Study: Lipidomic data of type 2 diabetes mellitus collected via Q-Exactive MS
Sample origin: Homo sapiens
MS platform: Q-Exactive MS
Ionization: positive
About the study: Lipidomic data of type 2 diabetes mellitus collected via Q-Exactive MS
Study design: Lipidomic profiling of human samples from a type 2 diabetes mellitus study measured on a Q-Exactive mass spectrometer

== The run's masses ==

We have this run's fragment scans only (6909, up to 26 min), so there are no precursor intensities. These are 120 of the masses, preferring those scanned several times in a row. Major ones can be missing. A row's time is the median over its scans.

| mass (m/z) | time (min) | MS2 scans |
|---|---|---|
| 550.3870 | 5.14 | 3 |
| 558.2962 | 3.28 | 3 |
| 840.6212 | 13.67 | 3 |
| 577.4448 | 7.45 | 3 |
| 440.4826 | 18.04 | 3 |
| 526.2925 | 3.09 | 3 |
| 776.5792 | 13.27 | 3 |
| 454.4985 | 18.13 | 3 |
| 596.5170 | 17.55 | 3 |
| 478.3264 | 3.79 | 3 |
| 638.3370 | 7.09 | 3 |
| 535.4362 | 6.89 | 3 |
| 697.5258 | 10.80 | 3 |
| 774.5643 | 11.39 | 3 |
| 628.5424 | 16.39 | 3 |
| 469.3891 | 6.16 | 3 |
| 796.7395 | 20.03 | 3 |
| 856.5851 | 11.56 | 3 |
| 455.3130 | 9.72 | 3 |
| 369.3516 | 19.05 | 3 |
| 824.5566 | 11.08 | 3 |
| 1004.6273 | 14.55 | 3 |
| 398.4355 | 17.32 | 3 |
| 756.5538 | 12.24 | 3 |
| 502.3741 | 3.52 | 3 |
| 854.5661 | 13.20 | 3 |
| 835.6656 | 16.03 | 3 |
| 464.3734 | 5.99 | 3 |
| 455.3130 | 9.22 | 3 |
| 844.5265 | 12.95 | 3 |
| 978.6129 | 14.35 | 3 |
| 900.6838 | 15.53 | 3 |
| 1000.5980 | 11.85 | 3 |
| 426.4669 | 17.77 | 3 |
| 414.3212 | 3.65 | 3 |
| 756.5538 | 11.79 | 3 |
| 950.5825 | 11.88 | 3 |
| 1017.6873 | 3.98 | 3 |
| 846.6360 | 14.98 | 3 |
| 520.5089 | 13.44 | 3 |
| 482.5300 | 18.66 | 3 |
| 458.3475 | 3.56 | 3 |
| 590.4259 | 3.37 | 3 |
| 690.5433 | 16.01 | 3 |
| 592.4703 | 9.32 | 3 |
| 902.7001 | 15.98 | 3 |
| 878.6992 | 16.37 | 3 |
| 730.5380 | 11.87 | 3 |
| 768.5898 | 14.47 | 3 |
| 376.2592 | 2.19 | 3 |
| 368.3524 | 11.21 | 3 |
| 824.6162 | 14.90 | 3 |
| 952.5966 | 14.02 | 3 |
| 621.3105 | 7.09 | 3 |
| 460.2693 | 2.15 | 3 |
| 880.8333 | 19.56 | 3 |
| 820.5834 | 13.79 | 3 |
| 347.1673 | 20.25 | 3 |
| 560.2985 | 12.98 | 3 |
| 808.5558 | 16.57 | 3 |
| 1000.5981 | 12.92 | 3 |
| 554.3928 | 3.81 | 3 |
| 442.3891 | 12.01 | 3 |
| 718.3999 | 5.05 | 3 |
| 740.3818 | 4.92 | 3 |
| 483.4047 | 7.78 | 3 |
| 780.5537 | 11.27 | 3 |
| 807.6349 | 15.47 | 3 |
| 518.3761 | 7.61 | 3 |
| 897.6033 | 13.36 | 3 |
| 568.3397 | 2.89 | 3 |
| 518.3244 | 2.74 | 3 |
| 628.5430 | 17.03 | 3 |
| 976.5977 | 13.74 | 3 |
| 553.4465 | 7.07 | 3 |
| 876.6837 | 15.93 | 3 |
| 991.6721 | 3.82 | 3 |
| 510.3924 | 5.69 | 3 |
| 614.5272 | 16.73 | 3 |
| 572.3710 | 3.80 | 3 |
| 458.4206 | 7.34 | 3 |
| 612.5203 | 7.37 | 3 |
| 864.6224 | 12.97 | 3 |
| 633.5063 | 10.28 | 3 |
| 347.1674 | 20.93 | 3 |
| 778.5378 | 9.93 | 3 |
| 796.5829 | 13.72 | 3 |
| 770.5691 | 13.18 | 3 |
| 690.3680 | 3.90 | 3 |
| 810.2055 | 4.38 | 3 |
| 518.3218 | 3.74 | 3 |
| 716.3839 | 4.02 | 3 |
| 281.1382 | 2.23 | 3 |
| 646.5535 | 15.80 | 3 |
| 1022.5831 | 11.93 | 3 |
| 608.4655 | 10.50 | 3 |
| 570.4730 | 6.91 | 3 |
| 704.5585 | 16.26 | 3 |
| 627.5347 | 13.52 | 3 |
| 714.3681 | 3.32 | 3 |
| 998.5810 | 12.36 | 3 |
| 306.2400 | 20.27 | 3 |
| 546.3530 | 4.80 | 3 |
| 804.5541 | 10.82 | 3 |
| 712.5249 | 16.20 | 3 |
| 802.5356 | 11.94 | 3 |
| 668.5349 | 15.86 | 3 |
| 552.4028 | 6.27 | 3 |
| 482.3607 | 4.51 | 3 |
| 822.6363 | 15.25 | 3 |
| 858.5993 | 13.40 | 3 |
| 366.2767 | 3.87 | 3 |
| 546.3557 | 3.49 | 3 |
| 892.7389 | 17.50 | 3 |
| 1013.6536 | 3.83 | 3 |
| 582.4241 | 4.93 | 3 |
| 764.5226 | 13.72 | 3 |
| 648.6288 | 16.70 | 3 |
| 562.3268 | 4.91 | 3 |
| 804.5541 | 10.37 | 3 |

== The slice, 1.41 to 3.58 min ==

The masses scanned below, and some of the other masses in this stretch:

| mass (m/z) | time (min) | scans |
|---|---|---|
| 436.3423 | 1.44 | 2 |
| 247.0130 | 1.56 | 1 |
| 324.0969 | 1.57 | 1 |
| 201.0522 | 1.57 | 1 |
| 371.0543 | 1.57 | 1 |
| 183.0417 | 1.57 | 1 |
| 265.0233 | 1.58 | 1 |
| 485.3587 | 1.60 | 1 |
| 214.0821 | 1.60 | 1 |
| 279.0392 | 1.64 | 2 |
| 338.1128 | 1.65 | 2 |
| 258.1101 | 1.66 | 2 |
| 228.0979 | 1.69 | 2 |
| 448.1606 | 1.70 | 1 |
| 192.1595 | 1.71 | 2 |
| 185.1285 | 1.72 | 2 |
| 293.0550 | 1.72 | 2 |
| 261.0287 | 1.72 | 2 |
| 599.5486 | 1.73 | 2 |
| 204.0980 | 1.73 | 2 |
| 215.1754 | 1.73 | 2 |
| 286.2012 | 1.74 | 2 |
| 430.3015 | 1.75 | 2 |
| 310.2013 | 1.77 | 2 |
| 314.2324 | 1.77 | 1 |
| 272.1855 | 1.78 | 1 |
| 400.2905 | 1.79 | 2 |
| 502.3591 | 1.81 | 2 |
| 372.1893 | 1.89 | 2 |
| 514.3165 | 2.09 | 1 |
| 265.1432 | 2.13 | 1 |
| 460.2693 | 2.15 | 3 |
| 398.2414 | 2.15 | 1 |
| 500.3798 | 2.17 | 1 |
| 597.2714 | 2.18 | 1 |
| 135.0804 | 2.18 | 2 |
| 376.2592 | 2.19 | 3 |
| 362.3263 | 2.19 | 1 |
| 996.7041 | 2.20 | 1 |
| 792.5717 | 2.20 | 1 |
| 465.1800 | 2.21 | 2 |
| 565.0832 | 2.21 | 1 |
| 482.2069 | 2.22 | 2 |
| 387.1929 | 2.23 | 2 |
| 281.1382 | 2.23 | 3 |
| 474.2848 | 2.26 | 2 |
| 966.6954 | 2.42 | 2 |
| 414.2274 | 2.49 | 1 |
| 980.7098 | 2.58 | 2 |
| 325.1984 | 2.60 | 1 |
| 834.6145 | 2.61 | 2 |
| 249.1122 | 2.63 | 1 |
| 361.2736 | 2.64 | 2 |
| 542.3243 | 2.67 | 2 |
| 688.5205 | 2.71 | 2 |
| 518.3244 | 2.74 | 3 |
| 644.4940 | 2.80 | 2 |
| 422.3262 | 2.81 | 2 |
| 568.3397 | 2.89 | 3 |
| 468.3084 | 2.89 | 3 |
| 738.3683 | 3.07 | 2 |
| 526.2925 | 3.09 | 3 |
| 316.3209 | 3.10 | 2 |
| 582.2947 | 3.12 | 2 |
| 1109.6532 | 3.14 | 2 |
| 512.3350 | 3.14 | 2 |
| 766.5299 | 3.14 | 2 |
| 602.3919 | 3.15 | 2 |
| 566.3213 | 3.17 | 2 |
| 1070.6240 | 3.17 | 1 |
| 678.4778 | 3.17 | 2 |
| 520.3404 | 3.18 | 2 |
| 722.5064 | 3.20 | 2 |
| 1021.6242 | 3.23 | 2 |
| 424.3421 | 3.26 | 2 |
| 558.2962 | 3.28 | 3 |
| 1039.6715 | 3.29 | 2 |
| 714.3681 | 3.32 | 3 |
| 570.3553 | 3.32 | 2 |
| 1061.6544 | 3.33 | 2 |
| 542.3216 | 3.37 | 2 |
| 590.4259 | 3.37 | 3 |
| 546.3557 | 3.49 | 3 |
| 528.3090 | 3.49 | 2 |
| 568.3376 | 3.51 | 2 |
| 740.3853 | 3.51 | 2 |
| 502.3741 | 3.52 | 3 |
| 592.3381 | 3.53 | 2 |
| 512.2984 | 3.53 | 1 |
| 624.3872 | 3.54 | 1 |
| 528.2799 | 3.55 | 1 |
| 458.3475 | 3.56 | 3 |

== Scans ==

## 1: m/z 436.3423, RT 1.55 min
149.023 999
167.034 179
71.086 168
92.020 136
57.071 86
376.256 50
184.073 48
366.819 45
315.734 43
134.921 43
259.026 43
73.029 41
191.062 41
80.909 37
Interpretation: [M+NH4]+ of C26H42O4; probably Diisononyl phthalate, CC(C)CCCCCCOC(=O)c1ccccc1C(=O)OCCCCCCC(C)C or a near isomer. This scan alone may not settle the call.
Peak assignments:
  m/z 57.071 C4H9+
  m/z 71.086 C5H11+
  m/z 73.029 C3H5O2+
  m/z 149.023 C8H5O3+
  m/z 167.034 C8H7O4+
Ranked candidates for C26H42O4 [M+NH4]+:
  44% Diisononyl phthalate, CC(C)CCCCCCOC(=O)c1ccccc1C(=O)OCCCCCCC(C)C
  7% Dinonyl phthalate, CCCCCCCCCOC(=O)c1ccccc1C(=O)OCCCCCCCCC
  6% Bis(3,5,5-trimethylhexyl) phthalate, CC(CCOC(=O)c1ccccc1C(=O)OCCC(C)CC(C)(C)C)CC(C)(C)C
  3% bis(2-ethylheptyl) benzene-1,2-dicarboxylate, CCCCCC(CC)COC(=O)c1ccccc1C(=O)OCC(CC)CCCCC
  40% not listed

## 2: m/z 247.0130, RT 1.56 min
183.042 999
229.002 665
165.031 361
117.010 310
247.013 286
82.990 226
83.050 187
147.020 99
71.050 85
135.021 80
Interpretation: Ion C5H13O7P2+, likely [M+H]+ of C5H12O7P2; structure open.
Peak assignments:
  m/z 71.050 C4H7O+
  m/z 82.990 H4O3P+
  m/z 83.050 C5H7O+
  m/z 135.021 C4H8O3P+
  m/z 147.020 C5H8O3P+
  m/z 165.031 C5H10O4P+ (H3O3P lost)
  m/z 229.002 C5H11O6P2+ (H2O lost)
  m/z 247.013 C5H13O7P2+ (precursor)

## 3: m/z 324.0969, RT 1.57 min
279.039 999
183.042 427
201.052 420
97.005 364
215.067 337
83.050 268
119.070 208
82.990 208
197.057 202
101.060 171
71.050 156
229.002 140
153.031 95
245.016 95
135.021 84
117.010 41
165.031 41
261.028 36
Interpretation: Precursor loses C2H7N to 279.039. Low-mass fragments fit 119.070 C5H11O3+, 101.060 C5H9O2+, 83.050 C5H7O+, 71.050 C4H7O+.

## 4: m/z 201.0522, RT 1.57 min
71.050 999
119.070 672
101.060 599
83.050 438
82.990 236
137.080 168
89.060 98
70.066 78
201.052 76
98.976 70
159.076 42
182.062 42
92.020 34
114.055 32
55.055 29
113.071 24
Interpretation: [M+H]+ of C5H13O6P, probably OCC(CO)(CO)COP(O)O.
Peak assignments:
  m/z 71.050 C4H7O+
  m/z 82.990 H4O3P+
  m/z 83.050 C5H7O+
  m/z 89.060 C4H9O2+
  m/z 101.060 C5H9O2+
  m/z 119.070 C5H11O3+ from *CC(CO)(CO)CO
  m/z 201.052 C5H14O6P+ (precursor)
Ranked candidates for C5H13O6P [M+H]+:
  72% OCC(CO)(CO)COP(O)O
  28% not listed

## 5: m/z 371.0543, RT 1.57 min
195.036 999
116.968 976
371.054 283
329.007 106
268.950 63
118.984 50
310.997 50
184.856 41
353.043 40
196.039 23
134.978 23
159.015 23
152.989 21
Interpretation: Likely metal adduct ion.

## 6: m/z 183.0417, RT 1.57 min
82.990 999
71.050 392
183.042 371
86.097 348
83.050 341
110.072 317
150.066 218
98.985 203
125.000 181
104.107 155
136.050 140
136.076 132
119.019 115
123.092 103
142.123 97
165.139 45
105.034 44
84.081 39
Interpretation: Low-mass fragments fit 83.050 C5H7O+, 71.050 C4H7O+.

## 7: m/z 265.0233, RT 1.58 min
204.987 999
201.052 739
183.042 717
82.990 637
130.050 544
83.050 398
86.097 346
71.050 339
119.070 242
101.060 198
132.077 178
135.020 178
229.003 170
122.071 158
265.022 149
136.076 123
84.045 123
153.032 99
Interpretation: Likely metal adduct ion.

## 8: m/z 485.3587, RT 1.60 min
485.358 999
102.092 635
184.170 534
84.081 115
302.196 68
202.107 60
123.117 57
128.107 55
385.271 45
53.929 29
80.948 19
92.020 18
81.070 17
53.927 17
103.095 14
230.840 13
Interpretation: Ion C26H49N2O6+, likely [M+H]+ of C26H48N2O6; structure open. Likely class: Piperidines.
Peak assignments:
  m/z 84.081 C5H10N+
  m/z 102.092 C5H12NO+
  m/z 123.117 C9H15+
  m/z 128.107 C7H14NO+
  m/z 184.170 C11H22NO+
  m/z 202.107 C9H16NO4+
  m/z 302.196 C15H28NO5+
  m/z 385.271 C20H37N2O5+
  m/z 485.358 C26H49N2O6+ (precursor)
Ranked candidates for C26H48N2O6 [M+H]+:
  49% CC1(C)CC(OC(=O)CCC(=O)OC2CC(C)(C)N(CCO)C(C)(C)C2)CC(C)(C)N1CCO
  5% CCON1C(C)(C)CC(OC(=O)CCC(=O)OC2CC(C)(C)N(OCC)C(C)(C)C2)CC1(C)C
  46% not listed

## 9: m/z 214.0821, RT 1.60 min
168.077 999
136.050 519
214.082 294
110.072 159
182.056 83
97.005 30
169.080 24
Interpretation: [M+H]+ of C8H11N3O4, probably 3-(1H-imidazol-5-yl)-2-(methoxycarbonylamino)propanoic acid, COC(=O)NC(Cc1cnc[nH]1)C(=O)O.
Peak assignments:
  m/z 110.072 C5H8N3+ histidine immonium
  m/z 136.050 C6H6N3O+ (C2H6O3 lost)
  m/z 168.077 C7H10N3O2+ (CH2O2 lost)
  m/z 182.056 C7H8N3O3+ (CH4O lost)
  m/z 214.082 C8H12N3O4+ (precursor)
Ranked candidates for C8H11N3O4 [M+H]+:
  75% 3-(1H-imidazol-5-yl)-2-(methoxycarbonylamino)propanoic acid, COC(=O)NC(Cc1cnc[nH]1)C(=O)O
  25% not listed

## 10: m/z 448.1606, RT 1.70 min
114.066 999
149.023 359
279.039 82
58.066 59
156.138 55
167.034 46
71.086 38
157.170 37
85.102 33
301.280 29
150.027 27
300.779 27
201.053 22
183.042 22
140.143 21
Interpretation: Low-mass fragments fit 156.138 C9H18NO+, 114.066 C4H8N3O+.

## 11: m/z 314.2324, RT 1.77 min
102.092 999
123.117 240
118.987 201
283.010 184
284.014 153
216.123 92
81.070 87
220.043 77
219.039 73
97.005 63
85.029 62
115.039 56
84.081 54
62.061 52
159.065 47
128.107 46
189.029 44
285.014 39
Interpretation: The ion is C17H32NO4+.
Peak assignments:
  m/z 62.061 C2H8NO+
  m/z 81.070 C6H9+
  m/z 84.081 C5H10N+
  m/z 85.029 C4H5O2+
  m/z 102.092 C5H12NO+
  m/z 115.039 C5H7O3+
  m/z 123.117 C9H15+
  m/z 128.107 C7H14NO+
  m/z 159.065 C7H11O4+

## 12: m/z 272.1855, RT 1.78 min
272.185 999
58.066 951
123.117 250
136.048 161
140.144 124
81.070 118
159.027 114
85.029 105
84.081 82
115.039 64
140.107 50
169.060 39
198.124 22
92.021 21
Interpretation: Ion C14H26NO4+, likely [M+H]+ of C14H25NO4; structure open.
Peak assignments:
  m/z 58.066 C3H8N+
  m/z 81.070 C6H9+
  m/z 84.081 C5H10N+
  m/z 85.029 C4H5O2+
  m/z 115.039 C5H7O3+
  m/z 123.117 C9H15+
  m/z 140.107 C8H14NO+
  m/z 140.144 C9H18N+
  m/z 272.185 C14H26NO4+ (precursor)
Ranked candidates for C14H25NO4 [M+H]+:
  25% COC(=O)CCC(=O)OC1CC(C)(C)NC(C)(C)C1
  23% CC1(C)CC(OC(=O)CCCC(=O)O)CC(C)(C)N1
  4% CC(CC(=O)OC1CC(C)(C)NC(C)(C)C1)C(=O)O
  48% not listed

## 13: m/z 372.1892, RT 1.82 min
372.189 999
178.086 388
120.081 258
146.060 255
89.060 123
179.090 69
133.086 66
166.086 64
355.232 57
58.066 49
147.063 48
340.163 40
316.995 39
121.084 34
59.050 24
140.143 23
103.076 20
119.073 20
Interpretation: The ion is C18H27N3NaO4+. Another ion of the same compound would help confirm this.
Peak assignments:
  m/z 58.066 C3H8N+
  m/z 59.050 C3H7O+
  m/z 103.076 C5H11O2+
  m/z 120.081 C8H10N+
  m/z 140.143 C9H18N+
  m/z 146.060 C9H8NO+
  m/z 166.086 C9H12NO2+
  m/z 178.086 C10H12NO2+
  m/z 372.189 C18H27N3NaO4+ (precursor)

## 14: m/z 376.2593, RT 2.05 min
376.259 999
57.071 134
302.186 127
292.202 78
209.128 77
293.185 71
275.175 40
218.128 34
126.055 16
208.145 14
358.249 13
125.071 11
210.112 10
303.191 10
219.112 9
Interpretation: [M+H]+ of C21H33N3O3, probably CC(C)(C)C(=O)Nc1cc(NC(=O)C(C)(C)C)cc(NC(=O)C(C)(C)C)c1.

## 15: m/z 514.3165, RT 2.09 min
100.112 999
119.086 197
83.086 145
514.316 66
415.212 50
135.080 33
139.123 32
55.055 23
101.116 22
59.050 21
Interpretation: Tentative composition C30H44NO6+.
Peak assignments:
  m/z 83.086 C6H11+
  m/z 100.112 C6H14N+
  m/z 119.086 C9H11+
  m/z 415.212 C24H31O6+ (C6H13N lost)
  m/z 514.316 C30H44NO6+ (precursor)

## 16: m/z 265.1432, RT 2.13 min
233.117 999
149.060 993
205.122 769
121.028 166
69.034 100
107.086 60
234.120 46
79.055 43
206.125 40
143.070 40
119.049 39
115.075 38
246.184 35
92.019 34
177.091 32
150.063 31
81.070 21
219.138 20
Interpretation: Ion C15H21O4+, likely [M+H]+ of C15H20O4; structure open. Likely class: Organooxygen compounds.
Peak assignments:
  m/z 69.034 C4H5O+
  m/z 79.055 C6H7+
  m/z 107.086 C8H11+
  m/z 121.028 C7H5O2+
  m/z 149.060 C9H9O2+
  m/z 205.122 C13H17O2+ (C2H4O2 lost)
Ranked candidates for C15H20O4 [M+H]+:
  44% methyl 6-(4-ethoxyphenyl)-6-oxohexanoate, CCOc1ccc(C(=O)CCCCC(=O)OC)cc1
  56% not listed

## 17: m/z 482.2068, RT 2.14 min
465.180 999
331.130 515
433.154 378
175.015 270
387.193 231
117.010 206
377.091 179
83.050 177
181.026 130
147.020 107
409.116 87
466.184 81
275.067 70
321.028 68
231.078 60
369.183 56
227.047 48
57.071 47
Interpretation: Tentative composition C20H38NO8P2+.

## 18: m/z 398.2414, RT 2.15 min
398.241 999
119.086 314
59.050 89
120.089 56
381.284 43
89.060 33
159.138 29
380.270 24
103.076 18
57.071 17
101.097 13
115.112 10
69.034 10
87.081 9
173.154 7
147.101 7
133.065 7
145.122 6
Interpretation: Appears at about the same time as scan 14, and the two masses fit one molecule, C21H33N3O3, as [M+H]+ there and [M+Na]+ here. The ion is then C21H33N3NaO3+.
Peak assignments:
  m/z 57.071 C4H9+
  m/z 59.050 C3H7O+
  m/z 101.097 C6H13O+
  m/z 103.076 C5H11O2+
  m/z 119.086 C9H11+
  m/z 159.138 C9H19O2+
  m/z 398.241 C21H33N3NaO3+ (precursor)

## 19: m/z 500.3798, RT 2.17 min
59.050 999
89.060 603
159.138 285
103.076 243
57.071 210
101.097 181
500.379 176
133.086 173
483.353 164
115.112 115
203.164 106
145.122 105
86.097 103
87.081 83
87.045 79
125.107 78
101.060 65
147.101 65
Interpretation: [M+NH4]+ of C24H50O9; a weak lead is CCCCOCCOCCOCCOCCOCCOCCOCCOCCOCCCC or something close to it.
Peak assignments:
  m/z 57.071 C4H9+
  m/z 59.050 C3H7O+
  m/z 87.045 C4H7O2+
  m/z 87.081 C5H11O+
  m/z 89.060 C4H9O2+
  m/z 101.060 C5H9O2+
  m/z 101.097 C6H13O+
  m/z 103.076 C5H11O2+
  m/z 115.112 C7H15O+
  m/z 133.086 C6H13O3+
  m/z 145.122 C8H17O2+
  m/z 147.101 C7H15O3+
  m/z 159.138 C9H19O2+
  m/z 203.164 C11H23O3+
  m/z 483.353 C24H51O9+ (NH3 lost)
  m/z 500.379 C24H54NO9+ (precursor)
Ranked candidates for C24H50O9 [M+NH4]+:
  28% CCCCOCCOCCOCCOCCOCCOCCOCCOCCOCCCC
  3% CCCCOCCOCCOCC(C)OCC(C)OCC(C)OCC(C)OCCOCCO (in silico)
  69% not listed

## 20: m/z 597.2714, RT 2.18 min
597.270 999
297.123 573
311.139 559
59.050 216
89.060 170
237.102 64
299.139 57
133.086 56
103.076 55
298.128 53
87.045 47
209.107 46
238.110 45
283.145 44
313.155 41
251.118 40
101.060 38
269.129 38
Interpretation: Tentative composition C34H37N4O6+.

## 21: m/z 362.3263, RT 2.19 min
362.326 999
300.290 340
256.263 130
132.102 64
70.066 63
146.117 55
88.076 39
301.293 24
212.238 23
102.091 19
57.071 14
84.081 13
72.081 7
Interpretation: The ion is C20H44NO4+.
Peak assignments:
  m/z 57.071 C4H9+
  m/z 70.066 C4H8N+
  m/z 88.076 C4H10NO+
  m/z 102.091 C5H12NO+
  m/z 132.102 C6H14NO2+
  m/z 146.117 C7H16NO2+
  m/z 212.238 C14H30N+
  m/z 256.263 C16H34NO+
  m/z 362.326 C20H44NO4+ (precursor)

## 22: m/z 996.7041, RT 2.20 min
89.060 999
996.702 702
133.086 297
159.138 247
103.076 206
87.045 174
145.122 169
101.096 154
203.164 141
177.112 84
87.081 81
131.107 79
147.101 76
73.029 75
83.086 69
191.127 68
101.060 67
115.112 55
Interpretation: Low-mass fragments fit 159.138 C9H19O2+, 145.122 C8H17O2+, 133.086 C6H13O3+, 131.107 C7H15O2+, 115.112 C7H15O+, 103.076 C5H11O2+, 101.096 C6H13O+, 101.060 C5H9O2+, 89.060 C4H9O2+, 87.081 C5H11O+, 87.045 C4H7O2+, 83.086 C6H11+, 73.029 C3H5O2+. Often a marker: 133.086 (polyethylene glycol unit), 89.060 (polyethylene glycol unit); isomers are possible.

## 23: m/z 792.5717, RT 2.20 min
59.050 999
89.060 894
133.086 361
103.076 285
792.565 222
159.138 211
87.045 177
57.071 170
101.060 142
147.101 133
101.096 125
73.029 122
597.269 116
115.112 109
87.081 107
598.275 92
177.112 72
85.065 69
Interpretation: Tentative composition C38H82NO15+.
Peak assignments:
  m/z 57.071 C4H9+
  m/z 59.050 C3H7O+
  m/z 73.029 C3H5O2+
  m/z 85.065 C5H9O+
  m/z 87.045 C4H7O2+
  m/z 87.081 C5H11O+
  m/z 89.060 C4H9O2+
  m/z 101.060 C5H9O2+
  m/z 101.096 C6H13O+
  m/z 103.076 C5H11O2+
  m/z 115.112 C7H15O+
  m/z 133.086 C6H13O3+
  m/z 147.101 C7H15O3+
  m/z 159.138 C9H19O2+
  m/z 792.565 C38H82NO15+ (precursor)

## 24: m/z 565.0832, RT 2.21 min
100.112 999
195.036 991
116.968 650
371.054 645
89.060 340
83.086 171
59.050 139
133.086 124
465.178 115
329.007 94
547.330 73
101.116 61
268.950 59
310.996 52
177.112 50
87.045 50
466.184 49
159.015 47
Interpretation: Low-mass fragments fit 133.086 C6H13O3+, 100.112 C6H14N+, 89.060 C4H9O2+, 83.086 C6H11+, 59.050 C3H7O+. Often a marker: 89.060 (polyethylene glycol unit); isomers are possible.

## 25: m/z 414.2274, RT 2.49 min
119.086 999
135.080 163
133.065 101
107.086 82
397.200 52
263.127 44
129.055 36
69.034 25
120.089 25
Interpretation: Ion C24H32NO5+, likely [M+NH4]+ of C24H28O5; structure open.
Peak assignments:
  m/z 107.086 C8H11+
  m/z 119.086 C9H11+
  m/z 133.065 C9H9O+
  m/z 135.080 C9H11O+

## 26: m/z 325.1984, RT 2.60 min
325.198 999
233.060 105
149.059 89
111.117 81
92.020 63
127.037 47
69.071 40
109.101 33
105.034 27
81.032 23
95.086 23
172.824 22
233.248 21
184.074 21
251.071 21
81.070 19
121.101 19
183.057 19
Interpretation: Ion C16H30NaO5+, likely [M+Na]+ of C16H30O5; structure open. Another ion of the same compound would help confirm this.
Peak assignments:
  m/z 69.071 C5H9+
  m/z 81.032 C3H6NaO+
  m/z 81.070 C6H9+
  m/z 95.086 C7H11+
  m/z 105.034 C7H5O+
  m/z 109.101 C8H13+
  m/z 111.117 C8H15+
  m/z 121.101 C9H13+
  m/z 127.037 C4H8NaO3+
  m/z 149.059 C9H9O2+
  m/z 325.198 C16H30NaO5+ (precursor)

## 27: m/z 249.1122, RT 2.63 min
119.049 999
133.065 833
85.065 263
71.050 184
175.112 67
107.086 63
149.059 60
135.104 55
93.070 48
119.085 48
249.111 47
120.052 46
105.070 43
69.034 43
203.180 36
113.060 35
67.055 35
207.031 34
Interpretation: Ion C14H17O4+, likely [M+H]+ of C14H16O4; structure open.
Peak assignments:
  m/z 69.034 C4H5O+
  m/z 71.050 C4H7O+
  m/z 85.065 C5H9O+
  m/z 93.070 C7H9+
  m/z 105.070 C8H9+
  m/z 107.086 C8H11+
  m/z 119.049 C8H7O+
  m/z 119.085 C9H11+
  m/z 133.065 C9H9O+
  m/z 175.112 C12H15O+ (C2H2O3 lost)
  m/z 249.111 C14H17O4+ (precursor)
Ranked candidates for C14H16O4 [M+H]+:
  22% [(3R)-4,4-dimethyl-2-oxooxolan-3-yl] 4-methylbenzoate, Cc1ccc(C(=O)OC2C(=O)OCC2(C)C)cc1
  78% not listed

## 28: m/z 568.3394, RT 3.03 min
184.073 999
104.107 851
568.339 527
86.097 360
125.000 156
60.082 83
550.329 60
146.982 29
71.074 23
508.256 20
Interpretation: The ion is C30H51NO7P+.
Peak assignments:
  m/z 60.082 C3H10N+
  m/z 86.097 C5H12N+
  m/z 104.107 C5H14NO+
  m/z 125.000 C2H6O4P+
  m/z 184.073 C5H15NO4P+
  m/z 550.329 C30H49NO6P+ (H2O lost)
  m/z 568.339 C30H51NO7P+ (precursor)

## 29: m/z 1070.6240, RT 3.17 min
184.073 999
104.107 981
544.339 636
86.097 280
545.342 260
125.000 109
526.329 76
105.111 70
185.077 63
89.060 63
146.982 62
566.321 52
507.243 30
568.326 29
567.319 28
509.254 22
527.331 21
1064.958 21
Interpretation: Low-mass fragments fit 104.107 C5H14NO+, 89.060 C4H9O2+, 86.097 C5H12N+. Often a marker: 104.107 (choline); isomers are possible.

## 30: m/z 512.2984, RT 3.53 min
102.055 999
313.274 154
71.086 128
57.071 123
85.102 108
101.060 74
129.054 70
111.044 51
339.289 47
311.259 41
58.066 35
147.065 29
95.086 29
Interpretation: Low-mass fragments fit 111.044 C6H7O2+, 102.055 C4H8NO2+, 101.060 C5H9O2+, 85.102 C6H13+, 71.086 C5H11+.

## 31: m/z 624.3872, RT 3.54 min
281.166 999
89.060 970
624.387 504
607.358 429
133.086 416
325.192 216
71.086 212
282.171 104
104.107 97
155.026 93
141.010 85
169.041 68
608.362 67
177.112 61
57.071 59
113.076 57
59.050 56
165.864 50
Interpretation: Low-mass fragments fit 133.086 C6H13O3+, 104.107 C5H14NO+, 89.060 C4H9O2+, 71.086 C5H11+, 57.071 C4H9+. Often a marker: 133.086 (polyethylene glycol unit), 89.060 (polyethylene glycol unit); isomers are possible.

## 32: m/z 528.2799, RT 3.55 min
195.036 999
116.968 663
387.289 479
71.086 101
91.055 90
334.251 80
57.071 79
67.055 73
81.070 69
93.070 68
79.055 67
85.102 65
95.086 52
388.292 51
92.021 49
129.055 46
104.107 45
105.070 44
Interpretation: Low-mass fragments fit 95.086 C7H11+, 93.070 C7H9+, 91.055 C7H7+, 85.102 C6H13+, 81.070 C6H9+, 79.055 C6H7+, 71.086 C5H11+, 67.055 C5H7+.

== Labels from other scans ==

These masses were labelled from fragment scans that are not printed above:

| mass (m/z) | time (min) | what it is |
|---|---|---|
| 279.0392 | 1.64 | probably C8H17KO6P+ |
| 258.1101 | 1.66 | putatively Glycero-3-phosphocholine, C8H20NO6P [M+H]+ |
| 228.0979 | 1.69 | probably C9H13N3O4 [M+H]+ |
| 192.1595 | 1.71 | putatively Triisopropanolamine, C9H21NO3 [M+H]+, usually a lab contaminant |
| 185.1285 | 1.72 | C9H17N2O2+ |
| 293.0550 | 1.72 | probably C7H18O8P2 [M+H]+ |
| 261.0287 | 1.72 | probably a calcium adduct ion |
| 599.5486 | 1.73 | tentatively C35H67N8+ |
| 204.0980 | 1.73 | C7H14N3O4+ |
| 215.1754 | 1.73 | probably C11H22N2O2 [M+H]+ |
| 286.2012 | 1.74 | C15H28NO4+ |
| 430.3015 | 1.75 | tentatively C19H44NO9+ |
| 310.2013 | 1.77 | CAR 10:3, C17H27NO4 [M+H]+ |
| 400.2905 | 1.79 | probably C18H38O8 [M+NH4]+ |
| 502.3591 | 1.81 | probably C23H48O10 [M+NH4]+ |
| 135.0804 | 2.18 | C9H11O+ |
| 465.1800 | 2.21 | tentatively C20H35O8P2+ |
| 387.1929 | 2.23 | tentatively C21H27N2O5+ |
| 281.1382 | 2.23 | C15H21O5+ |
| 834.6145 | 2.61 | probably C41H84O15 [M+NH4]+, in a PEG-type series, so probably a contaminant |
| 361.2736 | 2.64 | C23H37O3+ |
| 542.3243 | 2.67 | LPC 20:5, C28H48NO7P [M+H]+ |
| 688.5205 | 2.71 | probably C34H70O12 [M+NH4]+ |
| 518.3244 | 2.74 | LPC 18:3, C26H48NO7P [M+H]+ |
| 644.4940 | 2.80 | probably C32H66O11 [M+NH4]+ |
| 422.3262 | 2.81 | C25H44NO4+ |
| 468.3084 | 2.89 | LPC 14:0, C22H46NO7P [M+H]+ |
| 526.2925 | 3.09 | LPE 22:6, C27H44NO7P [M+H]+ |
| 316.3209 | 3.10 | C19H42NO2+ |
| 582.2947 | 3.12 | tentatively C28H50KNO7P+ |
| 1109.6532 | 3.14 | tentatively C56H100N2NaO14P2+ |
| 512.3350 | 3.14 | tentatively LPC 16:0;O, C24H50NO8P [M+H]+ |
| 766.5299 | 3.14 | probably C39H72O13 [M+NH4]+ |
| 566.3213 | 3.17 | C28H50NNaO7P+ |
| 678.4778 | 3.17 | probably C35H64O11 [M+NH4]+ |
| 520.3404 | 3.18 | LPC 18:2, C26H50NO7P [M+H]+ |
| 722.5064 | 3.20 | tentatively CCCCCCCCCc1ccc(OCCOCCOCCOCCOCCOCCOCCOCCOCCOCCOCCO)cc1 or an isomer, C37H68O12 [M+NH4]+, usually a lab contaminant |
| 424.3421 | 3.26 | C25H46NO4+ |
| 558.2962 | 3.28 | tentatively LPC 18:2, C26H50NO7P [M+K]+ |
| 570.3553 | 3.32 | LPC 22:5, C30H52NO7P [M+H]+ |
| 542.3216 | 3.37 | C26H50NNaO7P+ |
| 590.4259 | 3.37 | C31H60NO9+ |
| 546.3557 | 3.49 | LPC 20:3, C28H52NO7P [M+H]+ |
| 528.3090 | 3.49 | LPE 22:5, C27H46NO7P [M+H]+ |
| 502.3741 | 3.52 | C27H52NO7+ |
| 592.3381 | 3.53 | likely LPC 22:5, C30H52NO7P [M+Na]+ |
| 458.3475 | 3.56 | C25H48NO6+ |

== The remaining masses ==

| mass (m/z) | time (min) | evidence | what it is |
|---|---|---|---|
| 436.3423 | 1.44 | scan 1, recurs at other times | likely Diisononyl phthalate or an isomer, C26H42O4 [M+NH4]+, usually a lab contaminant (perhaps background, or a peak's tail) |
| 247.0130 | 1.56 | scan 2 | probably C5H12O7P2 [M+H]+ |
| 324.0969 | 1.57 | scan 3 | unknown |
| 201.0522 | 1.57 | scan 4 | likely OCC(CO)(CO)COP(O)O, C5H13O6P [M+H]+, usually a lab contaminant |
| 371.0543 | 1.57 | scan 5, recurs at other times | probably a metal adduct ion (perhaps background, or a peak's tail) |
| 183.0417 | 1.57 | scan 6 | unknown |
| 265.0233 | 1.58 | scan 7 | probably a metal adduct ion |
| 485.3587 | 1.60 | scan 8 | probably C26H48N2O6 [M+H]+ |
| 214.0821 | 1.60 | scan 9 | likely 3-(1H-imidazol-5-yl)-2-(methoxycarbonylamino)propanoic acid, C8H11N3O4 [M+H]+ |
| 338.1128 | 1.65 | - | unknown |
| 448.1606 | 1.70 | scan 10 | unknown |
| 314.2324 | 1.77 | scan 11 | C17H32NO4+ |
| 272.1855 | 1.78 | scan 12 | probably C14H25NO4 [M+H]+ |
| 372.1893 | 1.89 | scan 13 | probably C18H27N3NaO4+ |
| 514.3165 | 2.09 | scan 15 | tentatively C30H44NO6+ |
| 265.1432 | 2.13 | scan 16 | probably C15H20O4 [M+H]+ |
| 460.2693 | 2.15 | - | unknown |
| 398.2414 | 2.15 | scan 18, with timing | probably [M+Na]+ of the molecule that gives 376.2592 (C21H33N3O3), usually a lab contaminant |
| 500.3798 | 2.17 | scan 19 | tentatively CCCCOCCOCCOCCOCCOCCOCCOCCOCCOCCCC or an isomer, C24H50O9 [M+NH4]+, usually a lab contaminant |
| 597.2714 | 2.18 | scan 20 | tentatively C34H37N4O6+ |
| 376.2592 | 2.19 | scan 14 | likely CC(C)(C)C(=O)Nc1cc(NC(=O)C(C)(C)C)cc(NC(=O)C(C)(C)C)c1, C21H33N3O3 [M+H]+, usually a lab contaminant |
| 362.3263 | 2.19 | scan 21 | C20H44NO4+ |
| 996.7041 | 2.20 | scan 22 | unknown |
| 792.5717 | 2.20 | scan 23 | tentatively C38H82NO15+ |
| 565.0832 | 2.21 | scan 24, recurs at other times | unknown (perhaps background, or a peak's tail) |
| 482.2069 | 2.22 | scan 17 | tentatively C20H38NO8P2+ |
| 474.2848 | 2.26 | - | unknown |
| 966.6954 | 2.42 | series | probably an ethoxylated polymer, one of a series 44.026 Da apart in neutral mass |
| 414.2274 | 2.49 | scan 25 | probably C24H28O5 [M+NH4]+ |
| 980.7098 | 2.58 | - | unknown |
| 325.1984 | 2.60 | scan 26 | probably C16H30O5 [M+Na]+ |
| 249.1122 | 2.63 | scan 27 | probably C14H16O4 [M+H]+ |
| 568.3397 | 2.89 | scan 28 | C30H51NO7P+ |
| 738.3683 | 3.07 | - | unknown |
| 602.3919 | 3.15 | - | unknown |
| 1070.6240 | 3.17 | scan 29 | unknown |
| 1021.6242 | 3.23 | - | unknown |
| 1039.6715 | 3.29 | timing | probably [2M+H]+ of the molecule that gives 558.2962 (tentatively LPC 18:2) |
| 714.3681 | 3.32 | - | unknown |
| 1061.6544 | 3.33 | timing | probably [2M+Na]+ of the molecule that gives 558.2962 (tentatively LPC 18:2) |
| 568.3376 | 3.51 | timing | probably [M+Na]+ of the molecule that gives 546.3557 (LPC 20:3) |
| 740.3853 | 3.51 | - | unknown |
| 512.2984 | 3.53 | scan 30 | unknown |
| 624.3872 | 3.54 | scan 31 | unknown |
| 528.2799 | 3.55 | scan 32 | unknown |

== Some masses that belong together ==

- At 2.19 min, 2 masses probably come from one molecule, likely CC(C)(C)C(=O)Nc1cc(NC(=O)C(C)(C)C)cc(NC(=O)C(C)(C)C)c1 (C21H33N3O3), usually a lab contaminant: 376.2592 [M+H]+ and 398.2414 [M+Na]+.
- At 3.28 min, 3 masses probably come from one molecule, tentatively LPC 18:2 (C26H50NO7P): 558.2962 [M+K]+, 1039.6715 [2M+H]+ and 1061.6544 [2M+Na]+.
- At 3.49 min, 2 masses probably come from one molecule, LPC 20:3 (C28H52NO7P): 546.3557 [M+H]+ and 568.3376 [M+Na]+.